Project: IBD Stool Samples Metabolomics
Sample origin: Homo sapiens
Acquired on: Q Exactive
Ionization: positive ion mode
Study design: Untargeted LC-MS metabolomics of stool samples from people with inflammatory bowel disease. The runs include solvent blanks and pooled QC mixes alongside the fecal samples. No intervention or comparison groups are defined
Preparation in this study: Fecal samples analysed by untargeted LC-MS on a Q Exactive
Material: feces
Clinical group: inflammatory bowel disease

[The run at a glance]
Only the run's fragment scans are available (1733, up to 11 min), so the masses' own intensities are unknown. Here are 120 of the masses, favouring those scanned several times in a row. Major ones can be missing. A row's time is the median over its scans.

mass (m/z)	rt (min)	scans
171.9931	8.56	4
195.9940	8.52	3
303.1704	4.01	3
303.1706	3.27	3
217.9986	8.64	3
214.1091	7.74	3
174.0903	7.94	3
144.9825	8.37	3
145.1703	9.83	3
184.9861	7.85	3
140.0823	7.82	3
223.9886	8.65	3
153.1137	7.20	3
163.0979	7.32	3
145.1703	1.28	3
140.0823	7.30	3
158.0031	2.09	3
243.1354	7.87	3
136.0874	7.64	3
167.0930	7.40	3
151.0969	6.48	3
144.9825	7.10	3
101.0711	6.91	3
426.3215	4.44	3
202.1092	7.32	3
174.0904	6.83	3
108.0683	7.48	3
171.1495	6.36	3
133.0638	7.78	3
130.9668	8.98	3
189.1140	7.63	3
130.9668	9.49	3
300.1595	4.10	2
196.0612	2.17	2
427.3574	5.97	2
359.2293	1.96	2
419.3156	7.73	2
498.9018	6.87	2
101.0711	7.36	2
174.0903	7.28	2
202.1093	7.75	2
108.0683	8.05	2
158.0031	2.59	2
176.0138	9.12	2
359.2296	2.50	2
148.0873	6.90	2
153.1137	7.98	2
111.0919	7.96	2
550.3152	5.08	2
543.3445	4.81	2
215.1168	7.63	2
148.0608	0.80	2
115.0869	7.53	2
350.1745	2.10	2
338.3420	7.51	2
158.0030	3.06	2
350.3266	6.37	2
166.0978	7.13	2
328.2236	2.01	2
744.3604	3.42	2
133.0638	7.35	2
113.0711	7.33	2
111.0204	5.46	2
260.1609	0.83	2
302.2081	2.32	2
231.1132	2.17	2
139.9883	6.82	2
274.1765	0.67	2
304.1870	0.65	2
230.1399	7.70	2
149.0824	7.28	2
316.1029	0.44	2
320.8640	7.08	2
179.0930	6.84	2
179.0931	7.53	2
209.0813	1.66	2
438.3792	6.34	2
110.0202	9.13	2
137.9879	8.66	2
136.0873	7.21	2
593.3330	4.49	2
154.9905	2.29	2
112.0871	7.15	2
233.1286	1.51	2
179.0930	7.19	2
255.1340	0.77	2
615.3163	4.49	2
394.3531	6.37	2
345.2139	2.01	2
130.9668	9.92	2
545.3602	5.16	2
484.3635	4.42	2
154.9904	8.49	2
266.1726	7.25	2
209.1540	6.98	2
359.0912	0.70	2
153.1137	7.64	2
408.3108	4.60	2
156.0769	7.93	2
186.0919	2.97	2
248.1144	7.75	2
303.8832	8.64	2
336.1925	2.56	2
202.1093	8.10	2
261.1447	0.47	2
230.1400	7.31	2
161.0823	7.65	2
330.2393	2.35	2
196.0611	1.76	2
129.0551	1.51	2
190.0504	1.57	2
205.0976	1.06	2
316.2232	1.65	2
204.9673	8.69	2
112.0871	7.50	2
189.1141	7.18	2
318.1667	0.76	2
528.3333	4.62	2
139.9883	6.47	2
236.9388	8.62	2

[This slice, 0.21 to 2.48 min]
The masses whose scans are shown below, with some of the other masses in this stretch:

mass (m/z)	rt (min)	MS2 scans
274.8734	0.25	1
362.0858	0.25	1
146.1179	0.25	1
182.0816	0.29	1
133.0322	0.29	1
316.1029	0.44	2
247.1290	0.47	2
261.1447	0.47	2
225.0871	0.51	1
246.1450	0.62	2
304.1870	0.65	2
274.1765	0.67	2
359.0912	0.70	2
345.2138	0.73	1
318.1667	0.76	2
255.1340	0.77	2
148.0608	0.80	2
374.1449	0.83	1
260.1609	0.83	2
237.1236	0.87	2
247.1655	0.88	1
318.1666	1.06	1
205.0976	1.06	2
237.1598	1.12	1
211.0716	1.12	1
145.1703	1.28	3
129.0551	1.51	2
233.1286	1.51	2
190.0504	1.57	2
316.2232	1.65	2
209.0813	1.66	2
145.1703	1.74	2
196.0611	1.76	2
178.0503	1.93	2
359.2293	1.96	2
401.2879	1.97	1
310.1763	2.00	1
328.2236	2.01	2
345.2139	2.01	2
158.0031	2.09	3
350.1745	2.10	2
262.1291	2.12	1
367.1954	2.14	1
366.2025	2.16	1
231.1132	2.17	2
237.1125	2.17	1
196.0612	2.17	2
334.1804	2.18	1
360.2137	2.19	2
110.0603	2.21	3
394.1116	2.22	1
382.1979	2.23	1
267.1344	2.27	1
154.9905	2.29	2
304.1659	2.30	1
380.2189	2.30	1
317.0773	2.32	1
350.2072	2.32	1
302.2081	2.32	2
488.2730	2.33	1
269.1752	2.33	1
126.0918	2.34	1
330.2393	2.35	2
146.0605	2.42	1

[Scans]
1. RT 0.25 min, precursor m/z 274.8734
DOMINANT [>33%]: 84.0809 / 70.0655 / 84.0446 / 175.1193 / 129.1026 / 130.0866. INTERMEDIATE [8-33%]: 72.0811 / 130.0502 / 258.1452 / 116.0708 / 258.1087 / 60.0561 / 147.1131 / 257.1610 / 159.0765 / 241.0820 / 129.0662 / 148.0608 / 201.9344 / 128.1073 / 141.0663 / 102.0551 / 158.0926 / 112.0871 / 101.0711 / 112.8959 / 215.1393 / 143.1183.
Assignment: By mass alone: 72.0811 C4H10N+, 70.0655 C4H8N+. Often a marker: 70.0655 (proline immonium); isomers are possible.

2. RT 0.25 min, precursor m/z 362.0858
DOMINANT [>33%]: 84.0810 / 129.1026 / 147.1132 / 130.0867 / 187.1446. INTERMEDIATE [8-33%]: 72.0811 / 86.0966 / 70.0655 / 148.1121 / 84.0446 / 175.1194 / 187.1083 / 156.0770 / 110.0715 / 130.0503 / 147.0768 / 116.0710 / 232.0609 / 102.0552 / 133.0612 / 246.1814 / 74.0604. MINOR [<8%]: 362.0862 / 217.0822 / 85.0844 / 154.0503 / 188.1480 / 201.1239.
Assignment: By mass alone: 156.0770 C6H10N3O2+, 154.0503 C7H8NO3+, 148.1121 C10H14N+, 147.1132 C6H15N2O2+, 147.0768 C5H11N2O3+, 130.0867 C6H12NO2+, 130.0503 C5H8NO3+, 129.1026 C6H13N2O+, 116.0710 C5H10NO2+, 110.0715 C5H8N3+, 102.0552 C4H8NO2+, 86.0966 C5H12N+, 84.0810 C5H10N+, 84.0446 C4H6NO+, 74.0604 C3H8NO+, 72.0811 C4H10N+, 70.0655 C4H8N+. Often a marker: 86.0966 (leucine or isoleucine immonium), 84.0810 (lysine or pipecolate immonium), 84.0446 (glutamate or glutamine fragment); isomers are possible. Ranked ion formulas (unconfirmed): C11H17N5O7P+, score 0.11.

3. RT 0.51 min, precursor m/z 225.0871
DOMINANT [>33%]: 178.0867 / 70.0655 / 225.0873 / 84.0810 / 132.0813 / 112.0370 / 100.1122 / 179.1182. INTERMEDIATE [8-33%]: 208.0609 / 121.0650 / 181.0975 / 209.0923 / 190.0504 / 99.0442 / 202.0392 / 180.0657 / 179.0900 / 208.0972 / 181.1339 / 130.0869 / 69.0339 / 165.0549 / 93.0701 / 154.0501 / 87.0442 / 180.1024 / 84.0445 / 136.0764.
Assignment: C10H13N2O4+; most likely C10H12N2O4 as [M+H]+. No structure assigned. Estimated probability 0.76.
Annotated peaks:
225.0873 precursor
208.0609 C10H10NO4+ loss of NH3
190.0504 C10H8NO3+ loss of H2O + NH3
181.0975 C9H13N2O2+ loss of CO2
180.0657 C9H10NO3+ loss of CH3NO
165.0549 C9H9O3+ loss of CH4N2O
154.0501 C7H8NO3+ loss of C3H5NO
136.0764 C8H10NO+ loss of C2H3NO3
132.0813 C9H10N+ loss of CH3NO4
121.0650 C8H9O+
99.0442 C5H7O2+
93.0701 C7H9+
87.0442 C4H7O2+
84.0810 C5H10N+
84.0445 C4H6NO+
70.0655 C4H8N+
69.0339 C4H5O+

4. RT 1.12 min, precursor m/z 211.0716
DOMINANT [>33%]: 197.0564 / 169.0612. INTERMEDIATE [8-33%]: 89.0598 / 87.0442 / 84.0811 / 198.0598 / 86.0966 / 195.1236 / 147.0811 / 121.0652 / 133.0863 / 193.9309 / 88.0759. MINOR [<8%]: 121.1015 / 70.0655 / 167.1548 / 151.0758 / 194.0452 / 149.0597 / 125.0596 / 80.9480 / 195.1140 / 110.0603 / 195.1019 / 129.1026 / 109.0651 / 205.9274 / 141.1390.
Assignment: C9H11N2O4+; most likely C9H10N2O4 as [M+H]+. No structure assigned. Estimated probability 0.85.
Annotated peaks:
197.0564 C8H9N2O4+ loss of CH2
194.0452 C9H8NO4+ loss of NH3
169.0612 C7H9N2O3+ loss of C2H2O
125.0596 C7H9O2+ loss of C2H2N2O2
121.0652 C8H9O+ loss of CH2N2O3
110.0603 C6H8NO+
109.0651 C7H9O+
87.0442 C4H7O2+
70.0655 C4H8N+

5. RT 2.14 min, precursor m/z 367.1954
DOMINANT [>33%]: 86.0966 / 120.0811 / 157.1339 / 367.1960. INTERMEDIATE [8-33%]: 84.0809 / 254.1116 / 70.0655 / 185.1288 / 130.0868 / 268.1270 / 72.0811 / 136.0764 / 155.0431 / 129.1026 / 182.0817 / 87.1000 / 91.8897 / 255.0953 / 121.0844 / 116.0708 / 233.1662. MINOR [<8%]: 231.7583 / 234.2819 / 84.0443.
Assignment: C15H28N4NaO5+; most likely C15H28N4O5 as [M+Na]+. No structure assigned. A better scan would help confirm this. Estimated probability 0.91.
Annotated peaks:
367.1960 precursor
268.1270 C10H19N3NaO4+ loss of C5H9NO
255.0953 C9H16N2NaO5+
254.1116 C9H17N3NaO4+
233.1662 C14H21N2O+
185.1288 C9H17N2O2+
182.0817 C9H12NO3+
157.1339 C8H17N2O+
155.0431 C4H8N2NaO3+
136.0764 C8H10NO+
130.0868 C6H12NO2+
129.1026 C6H13N2O+
120.0811 C8H10N+
116.0708 C5H10NO2+
86.0966 C5H12N+
84.0809 C5H10N+
84.0443 C4H6NO+
72.0811 C4H10N+
70.0655 C4H8N+

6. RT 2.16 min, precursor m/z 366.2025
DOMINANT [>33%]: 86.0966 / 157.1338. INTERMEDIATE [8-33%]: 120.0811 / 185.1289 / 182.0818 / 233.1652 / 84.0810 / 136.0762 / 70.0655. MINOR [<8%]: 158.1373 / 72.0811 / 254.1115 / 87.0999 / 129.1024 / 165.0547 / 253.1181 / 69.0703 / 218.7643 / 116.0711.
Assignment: C18H28N3O5+; most likely C18H27N3O5 as [M+H]+. No structure assigned. Estimated probability 0.99.
Possible structures for C18H27N3O5 [M+H]+ (probability):
0.17 Ile-Ala-Tyr, CCC(C)C(N)C(=O)NC(C)C(=O)NC(Cc1ccc(O)cc1)C(=O)O
0.10 Ala-Ile-Tyr, CCC(C)C(NC(=O)C(C)N)C(=O)NC(Cc1ccc(O)cc1)C(=O)O
0.06 Leu-Ala-Tyr, CC(C)CC(N)C(=O)NC(C)C(=O)NC(Cc1ccc(O)cc1)C(=O)O
0.67 something else
Annotated peaks:
253.1181 C12H17N2O4+
233.1652 C14H21N2O+
185.1289 C9H17N2O2+
182.0818 C9H12NO3+
165.0547 C9H9O3+
157.1338 C8H17N2O+
136.0762 C8H10NO+
129.1024 C6H13N2O+
120.0811 C8H10N+
86.0966 C5H12N+
84.0810 C5H10N+
72.0811 C4H10N+
70.0655 C4H8N+

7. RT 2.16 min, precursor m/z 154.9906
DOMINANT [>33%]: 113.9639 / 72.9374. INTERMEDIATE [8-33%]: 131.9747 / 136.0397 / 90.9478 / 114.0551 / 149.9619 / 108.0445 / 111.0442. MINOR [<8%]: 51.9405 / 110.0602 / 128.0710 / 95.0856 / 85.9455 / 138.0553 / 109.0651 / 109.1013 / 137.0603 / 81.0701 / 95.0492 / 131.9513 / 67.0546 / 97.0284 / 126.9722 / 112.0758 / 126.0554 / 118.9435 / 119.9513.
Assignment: Reads as iron adduct ion (FeC4H7N2O+). Estimated probability 0.97.

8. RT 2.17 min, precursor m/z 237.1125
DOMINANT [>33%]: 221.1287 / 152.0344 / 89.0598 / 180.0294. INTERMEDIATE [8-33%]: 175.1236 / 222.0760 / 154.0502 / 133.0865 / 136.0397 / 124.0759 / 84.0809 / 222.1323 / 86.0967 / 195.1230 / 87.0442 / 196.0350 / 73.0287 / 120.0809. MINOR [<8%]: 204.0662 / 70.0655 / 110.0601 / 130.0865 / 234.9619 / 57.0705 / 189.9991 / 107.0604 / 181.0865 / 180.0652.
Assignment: By mass alone: 130.0865 C6H12NO2+, 120.0809 C8H10N+, 107.0604 C6H7N2+, 89.0598 C4H9O2+, 87.0442 C4H7O2+, 86.0967 C5H12N+, 84.0809 C5H10N+, 73.0287 C3H5O2+, 70.0655 C4H8N+. Often a marker: 89.0598 (polyethylene glycol unit); isomers are possible.

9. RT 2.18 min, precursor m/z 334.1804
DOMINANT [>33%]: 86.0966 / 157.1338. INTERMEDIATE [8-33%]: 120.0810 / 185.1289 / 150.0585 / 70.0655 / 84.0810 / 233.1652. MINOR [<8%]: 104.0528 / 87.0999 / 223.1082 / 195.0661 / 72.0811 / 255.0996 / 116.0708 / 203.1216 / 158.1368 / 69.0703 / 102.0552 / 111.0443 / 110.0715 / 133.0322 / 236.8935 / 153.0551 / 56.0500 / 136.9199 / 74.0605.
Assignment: Tentatively Ala-Leu-Met, CSCCC(NC(=O)C(CC(C)C)NC(=O)C(C)N)C(=O)O or a related isomer (C14H27N3O4S, [M+H]+). Estimated probability 0.51.
Possible structures for C14H27N3O4S [M+H]+ (probability):
0.20 Ala-Leu-Met, CSCCC(NC(=O)C(CC(C)C)NC(=O)C(C)N)C(=O)O
0.12 Ala-Ile-Met, CCC(C)C(NC(=O)C(C)N)C(=O)NC(CCSC)C(=O)O
0.68 something else
Annotated peaks:
233.1652 C14H21N2O+
223.1082 C11H15N2O3+
203.1216 C9H19N2OS+
185.1289 C9H17N2O2+
157.1338 C8H17N2O+
150.0585 C5H12NO2S+
120.0810 C8H10N+
116.0708 C5H10NO2+
104.0528 C4H10NS+
86.0966 C5H12N+
84.0810 C5H10N+
72.0811 C4H10N+
70.0655 C4H8N+

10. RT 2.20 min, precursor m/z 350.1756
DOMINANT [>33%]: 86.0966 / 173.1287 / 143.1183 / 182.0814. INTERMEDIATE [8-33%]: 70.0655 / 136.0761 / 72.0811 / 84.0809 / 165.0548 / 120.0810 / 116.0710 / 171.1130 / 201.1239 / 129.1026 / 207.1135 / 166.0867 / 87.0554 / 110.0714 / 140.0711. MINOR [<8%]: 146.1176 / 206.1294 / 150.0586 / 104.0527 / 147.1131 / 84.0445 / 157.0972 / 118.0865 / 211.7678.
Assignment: Tentative composition C14H28N3O5S+. Estimated probability 0.56.
Annotated peaks:
207.1135 C11H15N2O2+
206.1294 C11H16N3O+
201.1239 C9H17N2O3+
182.0814 C9H12NO3+
173.1287 C8H17N2O2+
171.1130 C8H15N2O2+
166.0867 C9H12NO2+
165.0548 C9H9O3+
157.0972 C7H13N2O2+
150.0586 C5H12NO2S+
147.1131 C6H15N2O2+
146.1176 C7H16NO2+
143.1183 C7H15N2O+
140.0711 C7H10NO2+
136.0761 C8H10NO+
129.1026 C6H13N2O+
120.0810 C8H10N+
118.0865 C5H12NO2+
116.0710 C5H10NO2+
110.0714 C5H8N3+
104.0527 C4H10NS+
87.0554 C3H7N2O+
86.0966 C5H12N+
84.0809 C5H10N+
84.0445 C4H6NO+
72.0811 C4H10N+
70.0655 C4H8N+

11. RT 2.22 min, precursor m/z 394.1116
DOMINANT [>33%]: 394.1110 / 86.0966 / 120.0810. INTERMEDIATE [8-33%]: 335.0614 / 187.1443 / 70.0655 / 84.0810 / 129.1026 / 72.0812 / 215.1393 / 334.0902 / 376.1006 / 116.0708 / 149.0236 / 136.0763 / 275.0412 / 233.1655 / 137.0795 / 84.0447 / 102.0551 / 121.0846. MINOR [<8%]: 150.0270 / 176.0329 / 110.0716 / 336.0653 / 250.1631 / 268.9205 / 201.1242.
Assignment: Tentative composition C16H21NNaO9+. This ion alone may not settle the call. Estimated probability 0.73.
Annotated peaks:
394.1110 precursor
376.1006 C16H19NNaO8+ loss of H2O
335.0614 C13H14NNaO8+•
334.0902 C14H17NNaO7+ loss of C2H4O2
275.0412 C10H11O9+
176.0329 C7H7NNaO3+
149.0236 C8H5O3+
136.0763 C8H10NO+
120.0810 C8H10N+
116.0708 C5H10NO2+
102.0551 C4H8NO2+
86.0966 C5H12N+
84.0810 C5H10N+
84.0447 C4H6NO+
72.0812 C4H10N+
70.0655 C4H8N+

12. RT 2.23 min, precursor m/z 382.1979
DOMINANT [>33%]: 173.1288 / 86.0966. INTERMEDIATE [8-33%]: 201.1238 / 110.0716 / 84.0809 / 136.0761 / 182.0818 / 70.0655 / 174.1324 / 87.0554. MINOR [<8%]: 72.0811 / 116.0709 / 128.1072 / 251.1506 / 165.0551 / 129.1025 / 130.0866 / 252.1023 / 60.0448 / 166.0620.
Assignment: C18H28N3O6+; most likely C18H27N3O6 as [M+H]+. No structure assigned. Estimated probability 1.00. Class: Polypeptides.
Annotated peaks:
201.1238 C9H17N2O3+
182.0818 C9H12NO3+
173.1288 C8H17N2O2+
165.0551 C9H9O3+
136.0761 C8H10NO+
130.0866 C6H12NO2+
129.1025 C6H13N2O+
128.1072 C7H14NO+
116.0709 C5H10NO2+
110.0716 C5H8N3+
87.0554 C3H7N2O+
86.0966 C5H12N+
84.0809 C5H10N+
72.0811 C4H10N+
70.0655 C4H8N+

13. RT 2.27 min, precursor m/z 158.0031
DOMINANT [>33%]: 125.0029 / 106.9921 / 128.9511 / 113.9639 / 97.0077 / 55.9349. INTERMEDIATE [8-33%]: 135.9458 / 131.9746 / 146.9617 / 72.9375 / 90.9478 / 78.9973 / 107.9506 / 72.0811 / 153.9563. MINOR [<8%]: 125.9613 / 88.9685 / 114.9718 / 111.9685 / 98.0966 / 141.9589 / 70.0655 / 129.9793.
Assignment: Reads as iron adduct ion (FeC5H10O2+). A better scan would help confirm this. Estimated probability 0.90.

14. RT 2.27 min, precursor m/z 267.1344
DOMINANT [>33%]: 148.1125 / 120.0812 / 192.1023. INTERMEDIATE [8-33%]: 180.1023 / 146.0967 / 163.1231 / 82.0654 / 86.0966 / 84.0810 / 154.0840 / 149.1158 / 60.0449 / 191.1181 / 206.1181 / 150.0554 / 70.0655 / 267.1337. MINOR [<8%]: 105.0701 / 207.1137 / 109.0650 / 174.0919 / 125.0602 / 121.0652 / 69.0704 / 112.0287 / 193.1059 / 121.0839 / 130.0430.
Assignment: Tentative composition C13H19N2O4+. Estimated probability 0.66.
Annotated peaks:
267.1337 precursor
207.1137 C11H15N2O2+ loss of C2H4O2
206.1181 C12H16NO2+ loss of CH3NO2
192.1023 C11H14NO2+ loss of C2H5NO2
191.1181 C11H15N2O+ loss of C2H4O3
180.1023 C10H14NO2+ loss of C3H5NO2
174.0919 C11H12NO+ loss of C2H7NO3
163.1231 C10H15N2+
150.0554 C8H8NO2+
148.1125 C10H14N+
146.0967 C10H12N+
125.0602 C7H9O2+
121.0652 C8H9O+
120.0812 C8H10N+
109.0650 C7H9O+
105.0701 C8H9+
86.0966 C5H12N+
84.0810 C5H10N+
82.0654 C5H8N+
70.0655 C4H8N+
69.0704 C5H9+
60.0449 C2H6NO+

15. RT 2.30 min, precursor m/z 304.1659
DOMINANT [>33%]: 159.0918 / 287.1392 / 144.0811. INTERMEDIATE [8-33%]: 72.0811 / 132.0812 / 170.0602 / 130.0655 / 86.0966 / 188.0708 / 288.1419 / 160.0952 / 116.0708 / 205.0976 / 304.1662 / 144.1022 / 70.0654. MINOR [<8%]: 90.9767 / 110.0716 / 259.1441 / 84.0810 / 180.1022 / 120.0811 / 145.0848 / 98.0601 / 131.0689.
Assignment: Likely Val-trp, CC(C)C(N)C(=O)NC(Cc1c[nH]c2ccccc12)C(=O)O or a close isomer (C16H21N3O3, [M+H]+). Estimated probability 0.72. Class: Carboxylic acids and derivatives.
Annotated peaks:
304.1662 precursor
287.1392 C16H19N2O3+ loss of NH3
259.1441 C15H19N2O2+ loss of CH3NO
205.0976 C11H13N2O2+ loss of C5H9NO
188.0708 C11H10NO2+
180.1022 C10H14NO2+
170.0602 C11H8NO+
159.0918 C10H11N2+
144.1022 C7H14NO2+
144.0811 C10H10N+
132.0812 C9H10N+
130.0655 C9H8N+
120.0811 C8H10N+
116.0708 C5H10NO2+
110.0716 C5H8N3+
86.0966 C5H12N+
84.0810 C5H10N+
72.0811 C4H10N+
70.0654 C4H8N+

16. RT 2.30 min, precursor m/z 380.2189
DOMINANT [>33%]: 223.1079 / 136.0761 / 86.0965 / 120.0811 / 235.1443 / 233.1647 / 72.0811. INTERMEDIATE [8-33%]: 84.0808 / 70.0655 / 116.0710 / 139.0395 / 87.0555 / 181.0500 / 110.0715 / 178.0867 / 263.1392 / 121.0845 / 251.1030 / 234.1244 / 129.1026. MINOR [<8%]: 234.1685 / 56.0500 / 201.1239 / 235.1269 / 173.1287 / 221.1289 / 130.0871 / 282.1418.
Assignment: Tentatively Leu-Thr-Phe, CC(C)CC(N)C(=O)NC(C(=O)NC(Cc1ccccc1)C(=O)O)C(C)O or a related isomer (C19H29N3O5, [M+H]+). Estimated probability 0.51.
Annotated peaks:
263.1392 C14H19N2O3+
251.1030 C12H15N2O4+
235.1443 C13H19N2O2+
234.1244 C12H16N3O2+
233.1647 C14H21N2O+
223.1079 C11H15N2O3+
221.1289 C12H17N2O2+
201.1239 C9H17N2O3+
181.0500 C9H9O4+
178.0867 C10H12NO2+
173.1287 C8H17N2O2+
139.0395 C7H7O3+
136.0761 C8H10NO+
130.0871 C6H12NO2+
129.1026 C6H13N2O+
120.0811 C8H10N+
116.0710 C5H10NO2+
110.0715 C5H8N3+
87.0555 C3H7N2O+
86.0965 C5H12N+
84.0808 C5H10N+
72.0811 C4H10N+
70.0655 C4H8N+
56.0500 C3H6N+

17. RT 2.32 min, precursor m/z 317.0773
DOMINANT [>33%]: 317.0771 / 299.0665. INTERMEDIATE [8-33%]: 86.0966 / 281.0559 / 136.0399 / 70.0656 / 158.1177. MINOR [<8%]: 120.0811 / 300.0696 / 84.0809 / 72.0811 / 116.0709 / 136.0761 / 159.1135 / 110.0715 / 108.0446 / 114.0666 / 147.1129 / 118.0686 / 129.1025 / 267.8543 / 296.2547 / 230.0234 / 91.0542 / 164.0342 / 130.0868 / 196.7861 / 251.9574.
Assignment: C15H13N2O6+; most likely C15H12N2O6 as [M+H]+. No structure assigned. A better scan would help confirm this. Estimated probability 0.92.
Annotated peaks:
317.0771 precursor
299.0665 C15H11N2O5+ loss of H2O
281.0559 C15H9N2O4+ loss of 2 H2O
164.0342 C8H6NO3+
136.0399 C7H6NO2+
108.0446 C6H6NO+
91.0542 C7H7+

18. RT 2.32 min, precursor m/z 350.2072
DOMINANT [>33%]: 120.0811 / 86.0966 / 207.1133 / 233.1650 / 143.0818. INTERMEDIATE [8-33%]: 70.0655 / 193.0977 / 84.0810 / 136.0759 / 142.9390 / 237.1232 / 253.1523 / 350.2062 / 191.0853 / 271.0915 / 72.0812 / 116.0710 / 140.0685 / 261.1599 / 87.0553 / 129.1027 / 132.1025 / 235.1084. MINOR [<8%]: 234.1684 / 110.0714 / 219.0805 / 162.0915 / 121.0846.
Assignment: Tentatively Leu-Ala-Phe, CC(C)CC(N)C(=O)NC(C)C(=O)NC(Cc1ccccc1)C(=O)O or a related isomer (C18H27N3O4, [M+H]+). A better scan would help confirm this. Estimated probability 0.51.
Annotated peaks:
350.2062 precursor
261.1599 C15H21N2O2+ loss of C3H7NO2
237.1232 C12H17N2O3+
235.1084 C12H15N2O3+
233.1650 C14H21N2O+
207.1133 C11H15N2O2+
193.0977 C10H13N2O2+
191.0853 C15H11+
162.0915 C10H12NO+
143.0818 C6H11N2O2+
136.0759 C8H10NO+
132.1025 C6H14NO2+
129.1027 C6H13N2O+
120.0811 C8H10N+
116.0710 C5H10NO2+
110.0714 C5H8N3+
87.0553 C3H7N2O+
86.0966 C5H12N+
84.0810 C5H10N+
72.0812 C4H10N+
70.0655 C4H8N+

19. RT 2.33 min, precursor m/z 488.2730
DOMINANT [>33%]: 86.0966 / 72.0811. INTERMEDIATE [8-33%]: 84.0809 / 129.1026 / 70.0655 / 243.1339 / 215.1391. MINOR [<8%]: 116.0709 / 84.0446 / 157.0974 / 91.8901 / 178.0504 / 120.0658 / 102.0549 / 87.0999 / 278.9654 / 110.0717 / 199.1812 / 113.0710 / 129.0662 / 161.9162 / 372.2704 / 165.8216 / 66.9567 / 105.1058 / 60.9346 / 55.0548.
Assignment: Tentative composition C21H38N5O8+. Estimated probability 0.66.
Annotated peaks:
243.1339 C11H19N2O4+
215.1391 C10H19N2O3+
199.1812 C11H23N2O+
178.0504 C9H8NO3+
157.0974 C7H13N2O2+
129.1026 C6H13N2O+
129.0662 C5H9N2O2+
120.0658 C4H10NO3+
116.0709 C5H10NO2+
113.0710 C5H9N2O+
110.0717 C5H8N3+
102.0549 C4H8NO2+
86.0966 C5H12N+
84.0809 C5H10N+
84.0446 C4H6NO+
72.0811 C4H10N+
70.0655 C4H8N+

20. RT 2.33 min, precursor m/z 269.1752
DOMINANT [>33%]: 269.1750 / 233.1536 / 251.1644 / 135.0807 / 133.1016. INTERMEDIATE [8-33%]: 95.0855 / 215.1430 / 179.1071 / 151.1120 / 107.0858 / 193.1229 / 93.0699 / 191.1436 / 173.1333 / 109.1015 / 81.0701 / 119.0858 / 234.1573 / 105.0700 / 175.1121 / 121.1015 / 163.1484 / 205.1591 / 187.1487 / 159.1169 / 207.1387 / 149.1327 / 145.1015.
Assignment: Losses from the precursor: H2O to 251.1644, 2 H2O to 233.1536, 3 H2O to 215.1430, CH2O2 + H2O to 205.1591. By mass alone: 163.1484 C12H19+, 151.1120 C10H15O+, 149.1327 C11H17+, 135.0807 C9H11O+, 133.1016 C10H13+, 121.1015 C9H13+, 119.0858 C9H11+, 109.1015 C8H13+, 107.0858 C8H11+, 105.0700 C8H9+, 95.0855 C7H11+, 93.0699 C7H9+, 81.0701 C6H9+.

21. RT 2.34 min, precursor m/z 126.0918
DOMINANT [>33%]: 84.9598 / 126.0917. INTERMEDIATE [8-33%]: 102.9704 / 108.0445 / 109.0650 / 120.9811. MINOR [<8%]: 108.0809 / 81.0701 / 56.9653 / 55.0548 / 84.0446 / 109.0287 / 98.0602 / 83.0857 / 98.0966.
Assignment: The ion is C7H12NO+. Much of the strong signal is not assigned to this ion.

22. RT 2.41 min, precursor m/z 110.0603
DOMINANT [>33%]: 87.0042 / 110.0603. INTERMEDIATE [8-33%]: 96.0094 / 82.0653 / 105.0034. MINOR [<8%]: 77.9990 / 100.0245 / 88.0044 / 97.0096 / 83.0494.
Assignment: The ion is C6H8NO+. A better scan would help confirm this. Much of the strong signal is not assigned to this ion.

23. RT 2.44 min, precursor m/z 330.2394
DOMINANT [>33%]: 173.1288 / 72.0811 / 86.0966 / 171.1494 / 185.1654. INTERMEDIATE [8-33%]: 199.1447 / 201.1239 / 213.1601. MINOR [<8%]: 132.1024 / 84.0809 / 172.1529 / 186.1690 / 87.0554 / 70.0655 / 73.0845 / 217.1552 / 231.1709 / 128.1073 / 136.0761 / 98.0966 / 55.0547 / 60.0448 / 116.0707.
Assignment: Tentatively Val-Val-Ile, CCC(C)C(NC(=O)C(NC(=O)C(N)C(C)C)C(C)C)C(=O)O or a related isomer (C16H31N3O4, [M+H]+). Estimated probability 0.52.
Possible structures for C16H31N3O4 [M+H]+ (probability):
0.21 Val-Val-Ile, CCC(C)C(NC(=O)C(NC(=O)C(N)C(C)C)C(C)C)C(=O)O
0.13 Val-Ile-Val, CCC(C)C(NC(=O)C(N)C(C)C)C(=O)NC(C(=O)O)C(C)C
0.66 something else
Annotated peaks:
231.1709 C11H23N2O3+ loss of C5H9NO
217.1552 C10H21N2O3+
213.1601 C11H21N2O2+
201.1239 C9H17N2O3+
199.1447 C10H19N2O2+
185.1654 C10H21N2O+
173.1288 C8H17N2O2+
171.1494 C9H19N2O+
132.1024 C6H14NO2+
128.1073 C7H14NO+
87.0554 C3H7N2O+
86.0966 C5H12N+
84.0809 C5H10N+
72.0811 C4H10N+
70.0655 C4H8N+

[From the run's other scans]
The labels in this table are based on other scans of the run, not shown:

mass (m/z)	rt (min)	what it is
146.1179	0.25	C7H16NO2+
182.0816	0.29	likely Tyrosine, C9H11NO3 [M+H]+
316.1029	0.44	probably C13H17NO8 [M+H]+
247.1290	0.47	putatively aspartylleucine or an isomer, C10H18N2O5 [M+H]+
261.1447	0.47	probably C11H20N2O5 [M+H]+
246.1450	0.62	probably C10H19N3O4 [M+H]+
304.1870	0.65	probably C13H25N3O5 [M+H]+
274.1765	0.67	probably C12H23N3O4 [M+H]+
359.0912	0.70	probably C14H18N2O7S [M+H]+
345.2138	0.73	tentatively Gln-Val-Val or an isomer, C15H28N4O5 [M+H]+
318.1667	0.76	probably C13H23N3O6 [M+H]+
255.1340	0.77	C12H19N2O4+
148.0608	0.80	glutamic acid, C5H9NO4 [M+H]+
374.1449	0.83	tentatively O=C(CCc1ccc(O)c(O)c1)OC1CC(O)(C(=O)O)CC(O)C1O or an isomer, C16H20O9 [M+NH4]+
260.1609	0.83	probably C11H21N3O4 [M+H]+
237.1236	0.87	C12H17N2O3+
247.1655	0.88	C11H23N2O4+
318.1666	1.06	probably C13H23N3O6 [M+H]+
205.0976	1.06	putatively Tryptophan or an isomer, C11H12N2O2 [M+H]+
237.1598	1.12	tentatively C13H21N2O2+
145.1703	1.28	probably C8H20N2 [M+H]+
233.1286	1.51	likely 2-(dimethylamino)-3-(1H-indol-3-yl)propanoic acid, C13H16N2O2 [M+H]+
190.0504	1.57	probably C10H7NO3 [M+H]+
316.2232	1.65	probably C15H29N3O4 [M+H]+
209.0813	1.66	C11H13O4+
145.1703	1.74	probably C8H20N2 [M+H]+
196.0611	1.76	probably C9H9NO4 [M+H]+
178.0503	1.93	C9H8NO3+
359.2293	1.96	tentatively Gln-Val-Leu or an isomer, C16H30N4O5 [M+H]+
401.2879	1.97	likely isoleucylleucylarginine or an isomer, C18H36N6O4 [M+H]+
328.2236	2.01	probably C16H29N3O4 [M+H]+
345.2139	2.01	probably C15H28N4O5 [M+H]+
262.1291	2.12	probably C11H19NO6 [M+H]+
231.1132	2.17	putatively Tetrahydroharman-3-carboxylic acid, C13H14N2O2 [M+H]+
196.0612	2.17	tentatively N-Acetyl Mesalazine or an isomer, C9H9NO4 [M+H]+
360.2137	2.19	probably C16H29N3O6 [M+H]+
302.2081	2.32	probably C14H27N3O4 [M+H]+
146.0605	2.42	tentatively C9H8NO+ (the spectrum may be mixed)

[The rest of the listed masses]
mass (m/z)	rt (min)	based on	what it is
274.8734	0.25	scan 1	not assigned
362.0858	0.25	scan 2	not assigned
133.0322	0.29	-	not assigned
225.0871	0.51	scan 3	probably C10H12N2O4 [M+H]+
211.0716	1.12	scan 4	probably C9H10N2O4 [M+H]+
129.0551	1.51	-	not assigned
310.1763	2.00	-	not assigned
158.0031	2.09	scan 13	probably an iron adduct ion
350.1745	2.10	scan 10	tentatively C14H28N3O5S+
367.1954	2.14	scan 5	probably C15H28N4O5 [M+Na]+
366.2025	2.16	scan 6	probably C18H27N3O5 [M+H]+
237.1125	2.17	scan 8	not assigned
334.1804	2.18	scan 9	tentatively Ala-Leu-Met or an isomer, C14H27N3O4S [M+H]+
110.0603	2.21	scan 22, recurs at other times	probably C6H8NO+ (the spectrum may be mixed) (perhaps background, or a peak's tail)
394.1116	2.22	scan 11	tentatively C16H21NNaO9+
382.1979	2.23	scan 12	probably C18H27N3O6 [M+H]+
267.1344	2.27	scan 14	tentatively C13H19N2O4+
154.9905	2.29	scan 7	probably an iron adduct ion
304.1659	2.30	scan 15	likely Val-trp or an isomer, C16H21N3O3 [M+H]+
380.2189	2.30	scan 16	tentatively Leu-Thr-Phe or an isomer, C19H29N3O5 [M+H]+
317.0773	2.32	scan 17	probably C15H12N2O6 [M+H]+
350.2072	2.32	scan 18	tentatively Leu-Ala-Phe or an isomer, C18H27N3O4 [M+H]+
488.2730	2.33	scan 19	tentatively C21H38N5O8+
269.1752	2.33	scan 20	not assigned
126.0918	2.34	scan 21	probably C7H12NO+ (the spectrum may be mixed)
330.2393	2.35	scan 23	tentatively Val-Val-Ile or an isomer, C16H31N3O4 [M+H]+